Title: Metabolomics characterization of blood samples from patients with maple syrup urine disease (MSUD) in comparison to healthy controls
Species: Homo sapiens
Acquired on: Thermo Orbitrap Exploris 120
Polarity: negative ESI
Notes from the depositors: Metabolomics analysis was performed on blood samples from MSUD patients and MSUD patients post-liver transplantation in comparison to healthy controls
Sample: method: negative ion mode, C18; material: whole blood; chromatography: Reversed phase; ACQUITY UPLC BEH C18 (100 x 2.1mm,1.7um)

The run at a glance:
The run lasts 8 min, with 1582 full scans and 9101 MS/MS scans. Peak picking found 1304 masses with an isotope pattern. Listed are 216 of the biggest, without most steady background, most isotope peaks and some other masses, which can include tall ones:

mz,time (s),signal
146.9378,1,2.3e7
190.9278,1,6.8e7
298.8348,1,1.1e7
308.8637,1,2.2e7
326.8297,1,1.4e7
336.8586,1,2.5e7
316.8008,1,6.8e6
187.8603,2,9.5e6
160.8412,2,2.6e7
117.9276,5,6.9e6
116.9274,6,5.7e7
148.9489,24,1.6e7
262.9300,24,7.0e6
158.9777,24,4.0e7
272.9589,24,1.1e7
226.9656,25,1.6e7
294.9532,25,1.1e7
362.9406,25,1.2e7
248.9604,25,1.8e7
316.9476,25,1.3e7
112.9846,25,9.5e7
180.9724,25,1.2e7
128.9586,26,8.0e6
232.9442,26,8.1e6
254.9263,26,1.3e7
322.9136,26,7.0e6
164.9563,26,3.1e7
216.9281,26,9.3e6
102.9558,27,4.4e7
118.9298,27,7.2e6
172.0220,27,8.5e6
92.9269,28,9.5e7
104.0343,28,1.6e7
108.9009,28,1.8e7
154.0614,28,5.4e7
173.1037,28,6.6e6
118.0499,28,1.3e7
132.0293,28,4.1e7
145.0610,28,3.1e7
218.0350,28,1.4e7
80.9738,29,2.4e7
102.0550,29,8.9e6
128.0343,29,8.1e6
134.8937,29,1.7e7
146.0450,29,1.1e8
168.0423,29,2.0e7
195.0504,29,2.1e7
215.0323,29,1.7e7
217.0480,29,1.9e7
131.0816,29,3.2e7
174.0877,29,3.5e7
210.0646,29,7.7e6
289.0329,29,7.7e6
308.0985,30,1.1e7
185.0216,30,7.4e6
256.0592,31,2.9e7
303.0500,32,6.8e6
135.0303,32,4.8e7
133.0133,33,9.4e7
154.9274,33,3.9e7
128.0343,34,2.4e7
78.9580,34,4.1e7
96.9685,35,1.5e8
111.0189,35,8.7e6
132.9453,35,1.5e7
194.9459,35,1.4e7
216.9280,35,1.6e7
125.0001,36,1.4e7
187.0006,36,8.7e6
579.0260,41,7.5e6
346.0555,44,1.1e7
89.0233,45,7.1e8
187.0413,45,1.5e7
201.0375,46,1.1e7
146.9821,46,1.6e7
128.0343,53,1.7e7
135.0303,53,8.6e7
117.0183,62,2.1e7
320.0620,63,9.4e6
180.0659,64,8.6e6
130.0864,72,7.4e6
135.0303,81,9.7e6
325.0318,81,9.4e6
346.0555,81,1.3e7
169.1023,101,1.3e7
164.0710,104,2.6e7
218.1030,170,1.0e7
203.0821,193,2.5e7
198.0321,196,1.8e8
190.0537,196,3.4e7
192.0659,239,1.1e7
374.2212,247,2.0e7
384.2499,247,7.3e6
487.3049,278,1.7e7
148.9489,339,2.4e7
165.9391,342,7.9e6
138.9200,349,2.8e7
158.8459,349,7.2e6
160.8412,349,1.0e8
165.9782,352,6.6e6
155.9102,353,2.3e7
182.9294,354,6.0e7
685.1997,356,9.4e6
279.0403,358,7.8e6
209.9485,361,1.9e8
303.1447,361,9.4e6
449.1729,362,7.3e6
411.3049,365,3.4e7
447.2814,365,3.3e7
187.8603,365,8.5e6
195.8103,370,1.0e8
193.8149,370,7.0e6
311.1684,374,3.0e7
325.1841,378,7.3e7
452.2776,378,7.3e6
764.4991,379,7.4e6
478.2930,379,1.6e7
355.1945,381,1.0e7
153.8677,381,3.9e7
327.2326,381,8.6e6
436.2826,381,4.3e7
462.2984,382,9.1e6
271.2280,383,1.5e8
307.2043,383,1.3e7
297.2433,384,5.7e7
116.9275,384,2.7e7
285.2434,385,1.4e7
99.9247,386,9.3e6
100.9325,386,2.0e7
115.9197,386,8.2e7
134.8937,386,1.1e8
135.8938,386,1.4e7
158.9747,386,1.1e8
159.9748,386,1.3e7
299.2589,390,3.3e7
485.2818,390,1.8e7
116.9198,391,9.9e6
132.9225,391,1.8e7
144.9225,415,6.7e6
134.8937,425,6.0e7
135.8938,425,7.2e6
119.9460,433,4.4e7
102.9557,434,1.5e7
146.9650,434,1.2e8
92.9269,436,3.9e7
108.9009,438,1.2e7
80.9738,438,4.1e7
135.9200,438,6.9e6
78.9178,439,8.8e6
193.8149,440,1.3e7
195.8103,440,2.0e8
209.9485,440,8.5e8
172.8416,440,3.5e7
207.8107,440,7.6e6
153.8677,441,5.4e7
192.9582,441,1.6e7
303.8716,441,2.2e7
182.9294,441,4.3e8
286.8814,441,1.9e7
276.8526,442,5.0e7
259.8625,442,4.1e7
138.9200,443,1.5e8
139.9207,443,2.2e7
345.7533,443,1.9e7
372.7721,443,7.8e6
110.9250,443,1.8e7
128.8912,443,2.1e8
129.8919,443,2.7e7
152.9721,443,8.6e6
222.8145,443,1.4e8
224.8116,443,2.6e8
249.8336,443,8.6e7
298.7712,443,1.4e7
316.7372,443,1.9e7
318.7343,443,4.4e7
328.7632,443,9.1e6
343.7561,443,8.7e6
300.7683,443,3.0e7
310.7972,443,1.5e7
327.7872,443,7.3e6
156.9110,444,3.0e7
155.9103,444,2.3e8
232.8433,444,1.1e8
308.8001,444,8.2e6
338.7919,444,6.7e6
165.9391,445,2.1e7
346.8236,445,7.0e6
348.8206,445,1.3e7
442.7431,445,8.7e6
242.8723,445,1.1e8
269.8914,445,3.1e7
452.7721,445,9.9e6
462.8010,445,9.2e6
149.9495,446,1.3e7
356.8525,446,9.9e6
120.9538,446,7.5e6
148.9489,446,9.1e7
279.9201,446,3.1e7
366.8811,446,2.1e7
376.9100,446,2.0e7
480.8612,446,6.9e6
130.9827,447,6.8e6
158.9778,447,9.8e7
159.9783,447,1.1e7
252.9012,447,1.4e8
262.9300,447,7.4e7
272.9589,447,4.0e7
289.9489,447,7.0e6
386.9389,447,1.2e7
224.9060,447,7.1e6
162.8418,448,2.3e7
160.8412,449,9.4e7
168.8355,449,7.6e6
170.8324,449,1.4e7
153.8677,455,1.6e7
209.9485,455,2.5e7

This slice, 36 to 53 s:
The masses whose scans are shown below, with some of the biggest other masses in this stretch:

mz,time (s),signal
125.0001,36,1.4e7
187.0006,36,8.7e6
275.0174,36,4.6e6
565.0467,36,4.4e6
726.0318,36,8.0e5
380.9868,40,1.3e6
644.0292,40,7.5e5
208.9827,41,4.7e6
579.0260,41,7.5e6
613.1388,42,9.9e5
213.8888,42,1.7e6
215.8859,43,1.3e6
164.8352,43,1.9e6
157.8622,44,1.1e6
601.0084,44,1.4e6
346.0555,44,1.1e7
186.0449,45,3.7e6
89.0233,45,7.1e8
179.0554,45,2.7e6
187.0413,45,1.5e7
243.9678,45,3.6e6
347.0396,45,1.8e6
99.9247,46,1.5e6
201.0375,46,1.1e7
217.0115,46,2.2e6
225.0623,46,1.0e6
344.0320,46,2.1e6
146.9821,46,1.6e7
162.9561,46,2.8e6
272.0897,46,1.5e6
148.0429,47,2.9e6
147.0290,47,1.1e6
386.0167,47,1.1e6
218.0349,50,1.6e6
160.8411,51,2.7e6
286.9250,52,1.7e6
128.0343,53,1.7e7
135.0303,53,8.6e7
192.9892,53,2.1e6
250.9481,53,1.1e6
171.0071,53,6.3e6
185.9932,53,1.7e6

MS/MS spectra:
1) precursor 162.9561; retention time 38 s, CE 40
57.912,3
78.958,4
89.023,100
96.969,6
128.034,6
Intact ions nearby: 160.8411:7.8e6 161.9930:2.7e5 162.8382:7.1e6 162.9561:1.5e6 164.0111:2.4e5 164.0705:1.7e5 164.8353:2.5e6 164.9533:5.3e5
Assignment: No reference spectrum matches. No formula scored well. The spectrum may be mixed.

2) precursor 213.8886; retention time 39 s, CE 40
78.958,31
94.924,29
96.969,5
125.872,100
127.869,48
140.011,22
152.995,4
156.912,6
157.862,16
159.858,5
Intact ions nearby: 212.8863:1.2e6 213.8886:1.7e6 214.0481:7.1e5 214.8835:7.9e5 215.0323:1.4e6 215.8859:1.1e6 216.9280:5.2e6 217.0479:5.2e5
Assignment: Reads as inorganic or metal-containing ion. (p = 0.80)

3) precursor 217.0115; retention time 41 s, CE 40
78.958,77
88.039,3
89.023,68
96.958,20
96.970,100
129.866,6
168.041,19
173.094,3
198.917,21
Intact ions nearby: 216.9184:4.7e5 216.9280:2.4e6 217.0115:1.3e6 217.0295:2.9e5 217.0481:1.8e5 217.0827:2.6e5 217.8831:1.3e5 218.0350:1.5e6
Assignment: The ion is C4H10O8P-. (p = 0.99). Class: Organic phosphoric acids and derivatives.
Peak assignments:
  m/z 96.970 H2O4P-
  m/z 89.023 C3H5O3-
  m/z 78.958 O3P-

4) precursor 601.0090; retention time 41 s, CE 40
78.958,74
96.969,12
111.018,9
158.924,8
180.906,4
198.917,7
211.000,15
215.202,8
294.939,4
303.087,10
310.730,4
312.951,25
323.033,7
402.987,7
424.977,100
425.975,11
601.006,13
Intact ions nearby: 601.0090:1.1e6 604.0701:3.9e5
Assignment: Likely Uridine 5'-diphosphoglucuronic acid, O=C(O)C1OC(OP(=O)(O)OP(=O)(O)OCC2OC(n3ccc(=O)[nH]c3=O)C(O)C2O)C(O)C(O)C1O or a close isomer (C15H22N2O18P2, [M+Na-2H]-). (p = 0.82). Class: Pyrimidine nucleotides. This ion alone may not settle the call.
Peak assignments:
  m/z 601.006 C15H20N2NaO18P2- precursor
  m/z 111.018 C4H3N2O2-
  m/z 96.969 H2O4P-
  m/z 78.958 O3P-

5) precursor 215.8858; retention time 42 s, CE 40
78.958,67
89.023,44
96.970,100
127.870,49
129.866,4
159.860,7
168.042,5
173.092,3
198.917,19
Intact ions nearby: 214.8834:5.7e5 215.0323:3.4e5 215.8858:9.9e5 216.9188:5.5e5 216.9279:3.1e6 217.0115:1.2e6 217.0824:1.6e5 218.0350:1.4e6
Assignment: Reads as inorganic or metal-containing ion. (p = 0.80)

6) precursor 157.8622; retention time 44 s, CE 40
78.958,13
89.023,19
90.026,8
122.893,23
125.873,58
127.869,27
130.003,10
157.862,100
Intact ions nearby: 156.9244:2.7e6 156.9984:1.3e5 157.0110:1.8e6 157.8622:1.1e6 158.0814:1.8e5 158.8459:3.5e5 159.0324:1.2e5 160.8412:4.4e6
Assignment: Reads as inorganic or metal-containing ion. (p = 0.80)

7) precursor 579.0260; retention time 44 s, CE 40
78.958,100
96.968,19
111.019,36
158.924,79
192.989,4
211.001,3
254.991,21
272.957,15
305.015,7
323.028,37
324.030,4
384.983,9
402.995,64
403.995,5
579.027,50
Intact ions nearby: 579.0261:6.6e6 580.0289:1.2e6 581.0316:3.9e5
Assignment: Appears at about the same time as scan 4, and the two masses fit one molecule, C15H22N2O18P2, as [M+Na-2H]- there and [M-H]- here. C15H22N2O18P2, seen as [M-H]-. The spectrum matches Uridine 5'-diphosphoglucuronic acid, O=C(O)C1OC(OP(=O)(O)OP(=O)(O)OCC2OC(n3ccc(=O)[nH]c3=O)C(O)C2O)C(O)C(O)C1O (MSI level 2). Isomers are not excluded. (Nucleosides, nucleotides, and analogues / Pyrimidine nucleotides).
Peak assignments:
  m/z 579.027 C15H21N2O18P2- precursor
  m/z 402.995 C14H13O10P2-
  m/z 323.028 C7H17O10P2-
  m/z 305.015 C9H10N2O8P-
  m/z 211.001 C5H8O7P-
  m/z 192.989 C5H6O6P-
  m/z 111.019 C4H3N2O2-
  m/z 96.968 H2O4P-
  m/z 78.958 O3P-

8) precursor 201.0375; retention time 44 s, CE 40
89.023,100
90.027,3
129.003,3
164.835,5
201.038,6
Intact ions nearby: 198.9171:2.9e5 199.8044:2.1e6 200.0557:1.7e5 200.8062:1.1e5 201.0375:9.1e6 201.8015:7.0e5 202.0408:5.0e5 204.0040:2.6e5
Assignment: Ion formula probably C6H10NaO6-. This ion alone may not settle the call. (p = 0.89).
Peak assignments:
  m/z 201.038 C6H10NaO6- precursor
  m/z 89.023 C3H5O3-

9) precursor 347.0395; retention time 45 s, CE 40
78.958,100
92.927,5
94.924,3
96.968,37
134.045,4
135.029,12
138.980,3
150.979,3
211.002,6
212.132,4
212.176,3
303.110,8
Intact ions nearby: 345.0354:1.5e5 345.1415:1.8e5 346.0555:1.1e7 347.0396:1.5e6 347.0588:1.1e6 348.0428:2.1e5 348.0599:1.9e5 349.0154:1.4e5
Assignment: C10H13N4O8P, seen as [M-H]-. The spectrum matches Inosine-5'-monophosphate, O=c1[nH]cnc2c1ncn2C1OC(COP(=O)(O)O)C(O)C1O (MSI level 2). Belongs to Nucleosides, nucleotides, and analogues / Purine nucleotides.
Peak assignments:
  m/z 211.002 C6H4N4O3P-
  m/z 150.979 C3H4O5P-
  m/z 135.029 C4H7O5-
  m/z 96.968 H2O4P- dihydrogen phosphate
  m/z 78.958 O3P- metaphosphate

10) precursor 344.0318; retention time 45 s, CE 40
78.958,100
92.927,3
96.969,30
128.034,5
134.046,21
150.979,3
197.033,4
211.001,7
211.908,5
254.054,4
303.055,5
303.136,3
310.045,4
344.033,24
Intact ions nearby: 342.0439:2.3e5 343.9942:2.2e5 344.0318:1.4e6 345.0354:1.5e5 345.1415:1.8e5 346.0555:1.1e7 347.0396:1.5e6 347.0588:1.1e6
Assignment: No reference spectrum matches. No formula scored well.

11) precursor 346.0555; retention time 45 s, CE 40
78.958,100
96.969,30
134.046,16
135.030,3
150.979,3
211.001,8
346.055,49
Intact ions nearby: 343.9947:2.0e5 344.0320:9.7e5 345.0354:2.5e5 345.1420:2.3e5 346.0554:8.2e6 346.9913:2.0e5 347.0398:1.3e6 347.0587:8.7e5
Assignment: adenosine 5'-monophosphate, C10H14N5O7P, [M-H]-, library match (level 2). SMILES Nc1ncnc2c1ncn2C1OC(COP(=O)(O)O)C(O)C1O The spectrum does not separate it from 3'-AMP (Nc1ncnc2c1ncn2C1OC(CO)C(OP(=O)(O)O)C1O). Class: Purine nucleotides.
Peak assignments:
  m/z 346.055 C10H13N5O7P- precursor
  m/z 211.001 C6H4N4O3P-
  m/z 150.979 C3H4O5P-
  m/z 134.046 C5H4N5-
  m/z 96.969 H2O4P-
  m/z 78.958 O3P-

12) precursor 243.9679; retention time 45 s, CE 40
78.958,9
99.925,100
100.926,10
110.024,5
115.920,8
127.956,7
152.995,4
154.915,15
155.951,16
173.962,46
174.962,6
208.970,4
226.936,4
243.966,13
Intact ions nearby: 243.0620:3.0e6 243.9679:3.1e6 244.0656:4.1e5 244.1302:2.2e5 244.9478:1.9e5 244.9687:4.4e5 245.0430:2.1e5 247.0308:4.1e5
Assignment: Reads as inorganic or metal-containing ion. (p = 0.80)

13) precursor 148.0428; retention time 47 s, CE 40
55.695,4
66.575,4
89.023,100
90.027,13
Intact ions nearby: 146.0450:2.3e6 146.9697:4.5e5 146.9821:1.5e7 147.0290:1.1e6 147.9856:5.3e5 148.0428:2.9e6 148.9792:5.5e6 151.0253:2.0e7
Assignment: Ion formula probably C5H8NO4-. The selected precursor is its M+2 isotope peak. (p = 0.63)

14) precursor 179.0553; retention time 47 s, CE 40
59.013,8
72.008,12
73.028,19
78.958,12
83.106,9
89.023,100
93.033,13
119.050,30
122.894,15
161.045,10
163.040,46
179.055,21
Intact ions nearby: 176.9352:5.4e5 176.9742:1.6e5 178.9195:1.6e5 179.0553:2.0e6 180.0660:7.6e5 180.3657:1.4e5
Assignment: The ion is C6H11O6-.

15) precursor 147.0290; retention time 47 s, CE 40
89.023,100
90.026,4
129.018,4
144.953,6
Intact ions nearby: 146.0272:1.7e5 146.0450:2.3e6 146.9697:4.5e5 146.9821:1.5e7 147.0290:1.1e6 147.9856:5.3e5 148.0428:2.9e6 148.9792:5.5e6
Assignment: Ion formula probably C5H7O5-. (p = 0.86) The spectrum may be mixed.
Peak assignments:
  m/z 89.023 C3H5O3- (C2H2O2 lost)

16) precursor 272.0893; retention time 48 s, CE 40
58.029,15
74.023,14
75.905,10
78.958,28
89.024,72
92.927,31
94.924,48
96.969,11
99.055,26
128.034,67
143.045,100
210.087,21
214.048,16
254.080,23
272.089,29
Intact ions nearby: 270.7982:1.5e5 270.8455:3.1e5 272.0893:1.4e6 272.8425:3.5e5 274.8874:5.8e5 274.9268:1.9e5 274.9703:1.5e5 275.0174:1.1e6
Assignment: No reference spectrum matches. Formula candidates: C10H14N3O6- 0.17. Mass differences fit C5H7NO3 to 143.045.

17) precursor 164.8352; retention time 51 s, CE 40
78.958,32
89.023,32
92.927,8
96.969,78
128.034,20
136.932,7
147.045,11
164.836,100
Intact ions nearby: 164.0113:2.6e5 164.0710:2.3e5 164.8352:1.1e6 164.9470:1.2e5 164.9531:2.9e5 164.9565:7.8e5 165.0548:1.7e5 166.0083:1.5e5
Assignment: Reads as inorganic or metal-containing ion. This scan alone may not settle the call. (p = 0.77) The spectrum may be mixed.

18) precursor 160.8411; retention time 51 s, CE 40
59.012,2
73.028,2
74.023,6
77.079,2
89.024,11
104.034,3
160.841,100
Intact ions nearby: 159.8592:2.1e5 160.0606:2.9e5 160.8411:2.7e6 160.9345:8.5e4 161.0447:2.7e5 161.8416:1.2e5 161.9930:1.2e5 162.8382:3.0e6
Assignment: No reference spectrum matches. No formula scored well.

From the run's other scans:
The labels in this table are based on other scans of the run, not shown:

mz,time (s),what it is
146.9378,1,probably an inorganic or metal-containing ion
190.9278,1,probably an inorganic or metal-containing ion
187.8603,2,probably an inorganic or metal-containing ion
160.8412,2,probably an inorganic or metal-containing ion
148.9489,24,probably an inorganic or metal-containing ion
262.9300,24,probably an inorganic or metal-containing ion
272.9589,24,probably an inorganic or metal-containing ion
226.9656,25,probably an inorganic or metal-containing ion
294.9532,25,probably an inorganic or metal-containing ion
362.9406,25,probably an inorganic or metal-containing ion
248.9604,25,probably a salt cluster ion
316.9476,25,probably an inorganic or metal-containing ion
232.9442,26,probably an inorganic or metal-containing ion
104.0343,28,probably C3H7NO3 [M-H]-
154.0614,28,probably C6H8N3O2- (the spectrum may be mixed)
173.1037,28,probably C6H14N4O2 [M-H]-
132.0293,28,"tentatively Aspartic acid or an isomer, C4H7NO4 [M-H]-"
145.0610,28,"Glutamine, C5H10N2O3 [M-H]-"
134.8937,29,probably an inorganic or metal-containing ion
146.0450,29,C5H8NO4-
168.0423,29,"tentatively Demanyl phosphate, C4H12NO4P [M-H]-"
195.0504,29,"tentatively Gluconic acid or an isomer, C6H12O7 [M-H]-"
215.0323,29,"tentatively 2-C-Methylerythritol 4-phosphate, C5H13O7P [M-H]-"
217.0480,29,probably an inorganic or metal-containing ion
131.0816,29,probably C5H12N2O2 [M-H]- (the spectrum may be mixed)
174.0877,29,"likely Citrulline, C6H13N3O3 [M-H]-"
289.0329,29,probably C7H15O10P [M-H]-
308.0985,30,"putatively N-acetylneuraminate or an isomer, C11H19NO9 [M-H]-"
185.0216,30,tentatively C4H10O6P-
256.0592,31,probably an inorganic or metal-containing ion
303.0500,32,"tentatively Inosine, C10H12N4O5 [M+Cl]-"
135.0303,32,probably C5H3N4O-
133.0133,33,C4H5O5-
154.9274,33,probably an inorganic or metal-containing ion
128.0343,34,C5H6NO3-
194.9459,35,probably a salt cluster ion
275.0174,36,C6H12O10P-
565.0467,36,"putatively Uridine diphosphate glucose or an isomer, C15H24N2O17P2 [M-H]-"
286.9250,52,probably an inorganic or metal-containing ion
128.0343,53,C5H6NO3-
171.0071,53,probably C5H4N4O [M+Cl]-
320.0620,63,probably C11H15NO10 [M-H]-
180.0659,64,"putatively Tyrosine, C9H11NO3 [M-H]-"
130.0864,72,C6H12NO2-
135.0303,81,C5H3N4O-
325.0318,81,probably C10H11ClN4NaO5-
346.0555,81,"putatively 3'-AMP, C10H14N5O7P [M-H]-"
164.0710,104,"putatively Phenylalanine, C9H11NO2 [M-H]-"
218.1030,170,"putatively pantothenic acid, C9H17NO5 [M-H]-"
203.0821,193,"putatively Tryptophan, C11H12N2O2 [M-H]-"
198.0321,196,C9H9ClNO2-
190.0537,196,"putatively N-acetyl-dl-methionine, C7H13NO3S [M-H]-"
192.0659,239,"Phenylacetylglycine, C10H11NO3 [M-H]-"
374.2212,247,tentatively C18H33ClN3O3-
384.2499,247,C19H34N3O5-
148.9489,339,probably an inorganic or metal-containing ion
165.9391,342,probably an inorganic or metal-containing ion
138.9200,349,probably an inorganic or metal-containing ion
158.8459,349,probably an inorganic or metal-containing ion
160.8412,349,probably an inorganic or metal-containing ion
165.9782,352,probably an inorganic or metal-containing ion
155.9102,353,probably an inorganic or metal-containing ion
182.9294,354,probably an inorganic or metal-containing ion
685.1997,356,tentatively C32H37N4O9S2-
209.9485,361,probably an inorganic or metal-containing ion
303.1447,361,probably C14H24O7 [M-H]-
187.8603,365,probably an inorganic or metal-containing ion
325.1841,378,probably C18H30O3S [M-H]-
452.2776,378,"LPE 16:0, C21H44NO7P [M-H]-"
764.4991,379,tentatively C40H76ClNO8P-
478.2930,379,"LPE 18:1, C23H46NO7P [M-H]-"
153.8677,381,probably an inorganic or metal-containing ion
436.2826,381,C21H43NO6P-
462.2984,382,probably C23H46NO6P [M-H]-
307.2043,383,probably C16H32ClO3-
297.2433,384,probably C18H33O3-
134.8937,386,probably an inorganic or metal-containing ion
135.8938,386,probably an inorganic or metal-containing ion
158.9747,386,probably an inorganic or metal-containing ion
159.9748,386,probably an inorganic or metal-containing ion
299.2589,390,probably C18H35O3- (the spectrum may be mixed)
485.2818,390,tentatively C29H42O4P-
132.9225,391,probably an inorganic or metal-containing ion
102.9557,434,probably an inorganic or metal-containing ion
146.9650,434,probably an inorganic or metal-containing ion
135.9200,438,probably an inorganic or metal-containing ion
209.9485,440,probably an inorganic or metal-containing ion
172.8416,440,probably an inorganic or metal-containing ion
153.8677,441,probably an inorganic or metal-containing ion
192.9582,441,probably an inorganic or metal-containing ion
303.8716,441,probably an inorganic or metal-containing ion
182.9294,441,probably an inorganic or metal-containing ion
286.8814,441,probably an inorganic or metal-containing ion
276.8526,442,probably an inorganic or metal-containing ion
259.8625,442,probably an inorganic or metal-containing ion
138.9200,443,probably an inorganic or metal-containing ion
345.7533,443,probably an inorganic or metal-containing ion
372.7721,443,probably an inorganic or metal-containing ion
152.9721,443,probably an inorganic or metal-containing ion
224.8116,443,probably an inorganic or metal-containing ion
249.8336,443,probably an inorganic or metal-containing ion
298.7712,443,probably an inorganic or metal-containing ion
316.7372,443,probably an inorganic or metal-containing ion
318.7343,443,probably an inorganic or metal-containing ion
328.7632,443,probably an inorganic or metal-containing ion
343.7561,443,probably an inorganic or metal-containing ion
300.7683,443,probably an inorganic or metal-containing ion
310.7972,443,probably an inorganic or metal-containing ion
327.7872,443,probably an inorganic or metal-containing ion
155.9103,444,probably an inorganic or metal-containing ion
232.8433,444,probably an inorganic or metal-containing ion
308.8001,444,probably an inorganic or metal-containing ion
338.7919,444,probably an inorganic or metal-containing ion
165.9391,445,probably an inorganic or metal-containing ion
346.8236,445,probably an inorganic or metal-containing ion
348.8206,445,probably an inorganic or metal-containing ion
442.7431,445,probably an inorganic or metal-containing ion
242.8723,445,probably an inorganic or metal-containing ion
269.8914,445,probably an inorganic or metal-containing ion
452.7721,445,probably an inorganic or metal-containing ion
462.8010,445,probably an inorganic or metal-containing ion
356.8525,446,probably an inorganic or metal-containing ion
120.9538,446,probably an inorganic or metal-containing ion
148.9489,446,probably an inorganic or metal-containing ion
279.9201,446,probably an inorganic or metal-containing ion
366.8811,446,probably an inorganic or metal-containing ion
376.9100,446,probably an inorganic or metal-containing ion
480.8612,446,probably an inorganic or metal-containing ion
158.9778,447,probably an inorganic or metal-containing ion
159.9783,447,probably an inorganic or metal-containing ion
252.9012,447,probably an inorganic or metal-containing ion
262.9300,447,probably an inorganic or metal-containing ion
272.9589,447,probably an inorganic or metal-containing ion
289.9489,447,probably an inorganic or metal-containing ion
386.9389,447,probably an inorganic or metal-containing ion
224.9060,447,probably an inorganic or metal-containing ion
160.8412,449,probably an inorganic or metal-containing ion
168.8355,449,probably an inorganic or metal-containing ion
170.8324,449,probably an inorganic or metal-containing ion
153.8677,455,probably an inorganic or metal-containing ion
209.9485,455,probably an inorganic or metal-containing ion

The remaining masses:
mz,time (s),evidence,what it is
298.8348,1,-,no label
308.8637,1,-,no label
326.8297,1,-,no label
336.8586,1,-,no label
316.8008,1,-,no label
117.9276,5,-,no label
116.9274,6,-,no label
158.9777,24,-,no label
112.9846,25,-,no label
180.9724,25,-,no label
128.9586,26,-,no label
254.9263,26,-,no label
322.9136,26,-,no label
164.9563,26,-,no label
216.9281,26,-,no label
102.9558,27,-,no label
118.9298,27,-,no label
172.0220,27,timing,probably [M-H+HCOONa]- of the molecule that gives 104.0343 (C3H7NO3)
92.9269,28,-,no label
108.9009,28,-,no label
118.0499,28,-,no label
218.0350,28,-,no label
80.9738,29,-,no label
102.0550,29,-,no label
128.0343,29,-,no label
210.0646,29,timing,probably [M+Cl]- of the molecule that gives 174.0877 (likely Citrulline)
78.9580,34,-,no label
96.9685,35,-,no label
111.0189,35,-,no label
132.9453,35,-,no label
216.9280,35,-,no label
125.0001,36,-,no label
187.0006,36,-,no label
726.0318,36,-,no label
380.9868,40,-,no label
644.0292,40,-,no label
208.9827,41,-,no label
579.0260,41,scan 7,"putatively Uridine 5'-diphosphoglucuronic acid or an isomer, C15H22N2O18P2 [M-H]-"
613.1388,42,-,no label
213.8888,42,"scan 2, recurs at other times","probably an inorganic or metal-containing ion (perhaps background, or a peak's tail)"
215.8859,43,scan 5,probably an inorganic or metal-containing ion
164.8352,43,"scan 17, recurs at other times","probably an inorganic or metal-containing ion (perhaps background, or a peak's tail)"
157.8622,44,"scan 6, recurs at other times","probably an inorganic or metal-containing ion (perhaps background, or a peak's tail)"
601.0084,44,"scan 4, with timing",probably [M+Na-2H]- of the molecule that gives 579.0260 (putatively Uridine 5'-diphosphoglucuronic acid or an isomer)
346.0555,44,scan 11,"putatively adenosine 5'-monophosphate or an isomer, C10H14N5O7P [M-H]-"
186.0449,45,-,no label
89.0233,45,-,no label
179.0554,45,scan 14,probably C6H11O6-
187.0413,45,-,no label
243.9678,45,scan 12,probably an inorganic or metal-containing ion
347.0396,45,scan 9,"putatively Inosine-5'-monophosphate, C10H13N4O8P [M-H]-"
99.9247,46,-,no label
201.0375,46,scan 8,tentatively C6H10NaO6-
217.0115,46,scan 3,C4H10O8P-
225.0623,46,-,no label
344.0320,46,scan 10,no label
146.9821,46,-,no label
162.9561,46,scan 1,no label
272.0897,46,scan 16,no label
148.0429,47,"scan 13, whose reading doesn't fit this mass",no label
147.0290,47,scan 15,tentatively C5H7O5- (the spectrum may be mixed)
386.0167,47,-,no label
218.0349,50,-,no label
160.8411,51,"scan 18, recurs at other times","no label (perhaps background, or a peak's tail)"
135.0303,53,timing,probably [M-H]- of the molecule that gives 171.0071 (C5H4N4O)
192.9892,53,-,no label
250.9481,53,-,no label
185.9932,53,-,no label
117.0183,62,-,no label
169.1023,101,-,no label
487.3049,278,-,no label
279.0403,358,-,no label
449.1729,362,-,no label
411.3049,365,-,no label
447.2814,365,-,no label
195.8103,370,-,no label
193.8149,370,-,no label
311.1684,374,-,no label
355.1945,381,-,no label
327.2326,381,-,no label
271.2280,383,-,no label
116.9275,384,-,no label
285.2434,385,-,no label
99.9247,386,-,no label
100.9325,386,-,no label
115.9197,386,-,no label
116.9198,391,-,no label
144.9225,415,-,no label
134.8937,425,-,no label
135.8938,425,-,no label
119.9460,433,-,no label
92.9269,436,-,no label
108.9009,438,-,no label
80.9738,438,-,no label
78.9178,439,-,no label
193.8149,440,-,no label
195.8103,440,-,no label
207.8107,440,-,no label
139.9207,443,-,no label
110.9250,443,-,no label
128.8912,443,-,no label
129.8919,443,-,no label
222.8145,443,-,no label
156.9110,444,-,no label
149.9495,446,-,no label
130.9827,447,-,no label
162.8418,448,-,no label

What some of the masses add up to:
- At 28 s, 2 masses probably come from one molecule, C3H7NO3: 104.0343 [M-H]- and 172.0220 [M-H+HCOONa]-.
- At 29 s, 2 masses probably come from one molecule, likely Citrulline (C6H13N3O3): 174.0877 [M-H]- and 210.0646 [M+Cl]-.
- At 41 s, 2 masses probably come from one molecule, putatively Uridine 5'-diphosphoglucuronic acid or an isomer (C15H22N2O18P2): 579.0260 [M-H]- and 601.0084 [M+Na-2H]-.
- At 53 s, 2 masses probably come from one molecule, C5H4N4O: 171.0071 [M+Cl]- and 135.0303 [M-H]-.